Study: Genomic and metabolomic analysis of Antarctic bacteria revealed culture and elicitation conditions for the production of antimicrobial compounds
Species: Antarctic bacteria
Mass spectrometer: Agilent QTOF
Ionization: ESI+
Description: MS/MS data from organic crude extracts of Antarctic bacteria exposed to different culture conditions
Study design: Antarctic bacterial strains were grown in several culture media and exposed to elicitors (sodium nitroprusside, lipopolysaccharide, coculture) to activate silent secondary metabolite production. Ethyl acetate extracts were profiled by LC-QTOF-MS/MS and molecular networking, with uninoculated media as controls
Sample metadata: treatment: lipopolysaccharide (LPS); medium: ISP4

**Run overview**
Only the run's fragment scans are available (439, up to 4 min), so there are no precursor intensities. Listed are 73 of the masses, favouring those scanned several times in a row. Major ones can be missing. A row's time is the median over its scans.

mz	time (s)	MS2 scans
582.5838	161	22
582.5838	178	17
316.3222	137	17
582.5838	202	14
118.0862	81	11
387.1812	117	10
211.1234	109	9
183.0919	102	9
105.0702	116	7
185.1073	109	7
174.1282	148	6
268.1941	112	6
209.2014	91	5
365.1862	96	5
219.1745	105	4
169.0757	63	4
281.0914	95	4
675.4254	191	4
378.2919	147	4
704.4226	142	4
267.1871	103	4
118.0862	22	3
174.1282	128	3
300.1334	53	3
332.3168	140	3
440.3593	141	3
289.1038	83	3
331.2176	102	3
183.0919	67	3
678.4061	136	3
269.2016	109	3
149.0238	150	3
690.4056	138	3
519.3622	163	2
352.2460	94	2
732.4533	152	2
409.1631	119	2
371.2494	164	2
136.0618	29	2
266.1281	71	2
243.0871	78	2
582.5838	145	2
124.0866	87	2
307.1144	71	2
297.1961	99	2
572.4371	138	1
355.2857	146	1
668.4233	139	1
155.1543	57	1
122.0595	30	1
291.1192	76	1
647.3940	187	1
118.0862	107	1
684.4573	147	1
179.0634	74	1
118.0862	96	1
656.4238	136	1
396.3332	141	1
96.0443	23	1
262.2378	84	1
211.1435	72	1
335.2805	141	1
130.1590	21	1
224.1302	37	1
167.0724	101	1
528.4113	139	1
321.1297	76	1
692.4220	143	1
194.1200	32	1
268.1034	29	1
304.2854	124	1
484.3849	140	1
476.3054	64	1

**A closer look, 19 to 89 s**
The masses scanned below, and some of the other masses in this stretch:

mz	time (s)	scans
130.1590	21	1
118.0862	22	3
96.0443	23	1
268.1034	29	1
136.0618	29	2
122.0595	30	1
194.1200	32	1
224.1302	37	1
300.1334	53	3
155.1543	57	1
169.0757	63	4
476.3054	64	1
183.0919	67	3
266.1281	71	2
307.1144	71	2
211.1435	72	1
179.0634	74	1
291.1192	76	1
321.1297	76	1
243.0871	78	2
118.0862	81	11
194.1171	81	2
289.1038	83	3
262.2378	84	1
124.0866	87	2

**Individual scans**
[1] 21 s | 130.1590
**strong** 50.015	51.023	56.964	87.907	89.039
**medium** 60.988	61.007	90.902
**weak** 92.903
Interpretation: Best ion formula, uncertain: C8H20N+. This scan alone may not settle the call. Much of the strong signal is not assigned to this ion.

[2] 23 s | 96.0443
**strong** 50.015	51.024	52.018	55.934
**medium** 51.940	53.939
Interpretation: Best ion formula, uncertain: C5H6NO+. Much of the strong signal is not assigned to this ion.

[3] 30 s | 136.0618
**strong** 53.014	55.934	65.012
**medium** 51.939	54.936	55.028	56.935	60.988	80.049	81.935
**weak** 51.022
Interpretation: Best ion formula, uncertain: C5H6N5+. May be an in-source fragment. Much of the strong signal is not assigned to this ion.

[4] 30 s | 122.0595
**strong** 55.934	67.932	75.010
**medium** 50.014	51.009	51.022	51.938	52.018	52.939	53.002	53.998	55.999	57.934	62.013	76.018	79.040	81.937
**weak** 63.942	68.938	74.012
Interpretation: C7H8NO+; most likely C7H7NO as [M+H]+. No structure assigned. Much of the strong signal is not assigned to this ion.

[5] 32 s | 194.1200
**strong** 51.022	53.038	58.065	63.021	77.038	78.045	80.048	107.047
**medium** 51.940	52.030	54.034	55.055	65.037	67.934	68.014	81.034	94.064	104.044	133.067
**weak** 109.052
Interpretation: Ranked ion formulas (unconfirmed): C8H20NO2S+, score 0.58. The first would be C8H19NO2S as [M+H]+. If C8H20NO2S+: assigned product ions: 133.067 C6H13OS+, 94.064 C6H8N+, 81.034 C5H5O+, 80.048 C5H6N+, 77.038 C6H5+, 65.037 C5H5+, 63.021 C5H3+, 58.065 C3H8N+, 55.055 C4H7+, 54.034 C3H4N+, 53.038 C4H5+, 51.022 C4H3+. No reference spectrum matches.

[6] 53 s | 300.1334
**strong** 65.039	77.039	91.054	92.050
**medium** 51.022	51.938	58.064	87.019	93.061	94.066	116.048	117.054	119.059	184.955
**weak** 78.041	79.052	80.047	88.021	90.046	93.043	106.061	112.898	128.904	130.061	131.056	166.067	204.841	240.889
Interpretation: C16H18N3O3+; most likely C16H17N3O3 as [M+H]+. No structure assigned. (p = 0.75).
Fragment ions: 51.022 C4H3+; 58.064 C3H8N+; 65.039 C5H5+; 77.039 C6H5+; 87.019 C2H3N2O2+; 91.054 C7H7+; 92.050 C6H6N+; 93.043 C5H5N2+; 94.066 C6H8N+; 116.048 C8H6N+; 117.054 C5H9O3+; 119.059 C7H7N2+

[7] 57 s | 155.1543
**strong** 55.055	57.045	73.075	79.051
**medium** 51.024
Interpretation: C9H19N2+; most likely C9H18N2 as [M+H]+. No structure assigned. (p = 0.82).
Fragment ions: 51.024 C4H3+; 55.055 C4H7+; 57.045 C2H5N2+ (loss of C7H14); 73.075 C3H9N2+ (loss of C6H10)
Candidates for C9H18N2 [M+H]+, with the chance of each: 3-ethyl-1,4,4-trimethyl-5-methylideneimidazolidine, C=C1N(C)CN(CC)C1(C)C 14%; N-ethyl-N-[(E)-2-methylidenebutylideneamino]ethanamine, C=C(C=NN(CC)CC)CC 4%; N,N'-bis(2-methylpropyl)methanediimine, CC(C)CN=C=NCC(C)C 3%; other 79%

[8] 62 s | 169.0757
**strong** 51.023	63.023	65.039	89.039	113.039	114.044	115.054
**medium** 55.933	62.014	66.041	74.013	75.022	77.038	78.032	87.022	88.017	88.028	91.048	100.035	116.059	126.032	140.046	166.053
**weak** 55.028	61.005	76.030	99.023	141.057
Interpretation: Tentatively Norharman, c1ccc2c(c1)[nH]c1cnccc12 (C11H8N2, [M+H]+). (p = 0.52).
Fragment ions: 51.023 C4H3+; 63.023 C5H3+; 65.039 C5H5+; 77.038 C6H5+ (loss of C5H4N2); 78.032 C5H4N+ (loss of C6H5N); 89.039 C7H5+ (loss of C4H4N2); 113.039 C9H5+ (loss of C2H4N2); 115.054 C9H7+ (loss of C2H2N2)
Candidates for C11H8N2 [M+H]+, with the chance of each: Norharman, c1ccc2c(c1)[nH]c1cnccc12 52%; C1=Cc2c[nH]c3cccc(c23)C=N1 4%; other 44%

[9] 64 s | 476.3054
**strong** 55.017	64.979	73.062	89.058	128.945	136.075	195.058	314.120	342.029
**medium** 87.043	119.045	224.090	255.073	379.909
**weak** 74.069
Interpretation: Best ion formula, uncertain: C20H46NO11+. This scan alone may not settle the call. Much of the strong signal is not assigned to this ion.

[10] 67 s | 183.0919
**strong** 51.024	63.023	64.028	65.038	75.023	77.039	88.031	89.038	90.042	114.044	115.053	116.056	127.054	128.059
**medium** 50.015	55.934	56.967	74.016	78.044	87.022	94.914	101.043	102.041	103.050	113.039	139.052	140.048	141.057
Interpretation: Tentatively Harman, Cc1nccc2c1[nH]c1ccccc12 (C12H10N2, [M+H]+). (p = 0.52).
Fragment ions: 51.024 C4H3+; 63.023 C5H3+; 65.038 C5H5+; 77.039 C6H5+; 89.038 C7H5+ (loss of C5H6N2); 113.039 C9H5+ (loss of C3H6N2); 115.053 C9H7+ (loss of C3H4N2); 127.054 C10H7+ (loss of C2H4N2); 140.048 C10H6N+ (loss of C2H5N)
Candidates for C12H10N2 [M+H]+, with the chance of each: Harman, Cc1nccc2c1[nH]c1ccccc12 52%; Marinoquinoline A, Cc1nc2ccccc2c2cc[nH]c12 3%; other 45%

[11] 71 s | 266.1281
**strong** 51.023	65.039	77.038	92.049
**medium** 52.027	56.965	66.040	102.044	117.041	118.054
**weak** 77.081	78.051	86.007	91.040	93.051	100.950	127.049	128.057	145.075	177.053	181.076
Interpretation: C16H16N3O+; most likely C16H15N3O as [M+H]+. No structure assigned. (p = 0.73).
Fragment ions: 51.023 C4H3+; 65.039 C5H5+; 77.038 C6H5+; 92.049 C6H6N+

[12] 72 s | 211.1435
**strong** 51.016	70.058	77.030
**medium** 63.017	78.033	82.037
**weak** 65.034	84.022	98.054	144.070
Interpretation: Best ion formula, uncertain: C11H19N2O2+. This scan alone may not settle the call. Much of the strong signal is not assigned to this ion.

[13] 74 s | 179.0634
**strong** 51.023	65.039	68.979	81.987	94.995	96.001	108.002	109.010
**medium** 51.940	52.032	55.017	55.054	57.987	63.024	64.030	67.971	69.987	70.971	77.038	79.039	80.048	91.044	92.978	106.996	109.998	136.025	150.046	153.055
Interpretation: Tentatively N,N-dimethyl-1,3-benzothiazol-2-amine, CN(C)c1nc2ccccc2s1 (C9H10N2S, [M+H]+). (p = 0.61).
Fragment ions: 51.023 C4H3+; 55.054 C4H7+; 63.024 C5H3+; 65.039 C5H5+; 68.979 C3HS+; 77.038 C6H5+; 80.048 C5H6N+ (loss of C4H5NS); 94.995 C5H3S+ (loss of C4H8N2); 109.010 C6H5S+ (loss of C3H6N2)
Candidates for C9H10N2S [M+H]+, with the chance of each: N,N-dimethyl-1,3-benzothiazol-2-amine, CN(C)c1nc2ccccc2s1 61%; other 39%

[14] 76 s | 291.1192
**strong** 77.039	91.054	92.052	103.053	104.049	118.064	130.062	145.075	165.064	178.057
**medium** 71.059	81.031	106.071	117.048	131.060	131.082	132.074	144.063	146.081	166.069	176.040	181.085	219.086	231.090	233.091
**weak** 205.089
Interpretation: Low-mass fragments fit 146.081 C6H12NO3+, 77.039 C6H5+, 71.059 C3H7N2+. Ranked ion formulas (unconfirmed): C12H15N6O3+, score 0.15. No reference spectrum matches.

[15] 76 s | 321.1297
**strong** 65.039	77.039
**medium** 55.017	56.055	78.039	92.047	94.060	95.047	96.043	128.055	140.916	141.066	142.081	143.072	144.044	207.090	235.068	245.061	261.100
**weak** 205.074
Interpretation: Low-mass fragments fit 77.039 C6H5+, 65.039 C5H5+, 55.017 C3H3O+. Formula: undetermined. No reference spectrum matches.

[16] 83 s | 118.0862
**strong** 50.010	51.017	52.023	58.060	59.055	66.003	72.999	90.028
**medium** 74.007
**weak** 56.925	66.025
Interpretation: The ion is C5H12NO2+. This scan alone may not settle the call. Much of the strong signal is not assigned to this ion.

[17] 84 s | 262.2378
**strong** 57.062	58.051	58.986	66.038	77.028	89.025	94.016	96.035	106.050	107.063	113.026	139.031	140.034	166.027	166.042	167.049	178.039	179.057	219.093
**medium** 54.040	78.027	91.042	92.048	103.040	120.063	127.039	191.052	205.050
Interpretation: Best ion formula, uncertain: C14H32NO3+. This scan alone may not settle the call. Much of the strong signal is not assigned to this ion.

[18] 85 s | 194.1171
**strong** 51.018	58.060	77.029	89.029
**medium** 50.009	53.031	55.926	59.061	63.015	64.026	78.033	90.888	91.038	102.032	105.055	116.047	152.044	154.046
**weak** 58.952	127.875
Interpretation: Best ion formula, uncertain: C11H16NO2+. Much of the strong signal is not assigned to this ion.

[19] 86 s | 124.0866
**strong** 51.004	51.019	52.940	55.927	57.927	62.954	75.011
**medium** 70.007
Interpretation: Reads as inorganic or metal-containing ion. This scan alone may not settle the call. (p = 0.78)

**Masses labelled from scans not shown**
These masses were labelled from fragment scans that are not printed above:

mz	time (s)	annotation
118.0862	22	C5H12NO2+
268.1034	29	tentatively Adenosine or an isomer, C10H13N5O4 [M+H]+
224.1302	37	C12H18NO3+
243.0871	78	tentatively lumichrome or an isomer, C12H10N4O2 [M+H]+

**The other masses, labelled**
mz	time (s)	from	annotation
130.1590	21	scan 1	tentatively C8H20N+ (the spectrum may be mixed)
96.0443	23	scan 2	tentatively C5H6NO+ (the spectrum may be mixed)
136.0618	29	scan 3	tentatively C5H6N5+ (the spectrum may be mixed)
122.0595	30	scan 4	probably C7H7NO [M+H]+ (the spectrum may be mixed)
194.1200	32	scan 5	no label
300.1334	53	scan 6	probably C16H17N3O3 [M+H]+
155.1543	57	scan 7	probably C9H18N2 [M+H]+
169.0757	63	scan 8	tentatively Norharman, C11H8N2 [M+H]+
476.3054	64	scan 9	tentatively C20H46NO11+ (the spectrum may be mixed)
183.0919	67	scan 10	tentatively Harman, C12H10N2 [M+H]+
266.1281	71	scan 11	probably C16H15N3O [M+H]+
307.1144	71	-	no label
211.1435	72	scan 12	tentatively C11H19N2O2+ (the spectrum may be mixed)
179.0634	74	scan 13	tentatively N,N-dimethyl-1,3-benzothiazol-2-amine, C9H10N2S [M+H]+, usually a lab contaminant
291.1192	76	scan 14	no label
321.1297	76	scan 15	no label
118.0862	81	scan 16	probably C5H12NO2+ (the spectrum may be mixed)
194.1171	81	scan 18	tentatively C11H16NO2+ (the spectrum may be mixed)
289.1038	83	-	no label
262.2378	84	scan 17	tentatively C14H32NO3+ (the spectrum may be mixed)
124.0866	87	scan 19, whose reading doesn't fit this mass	no label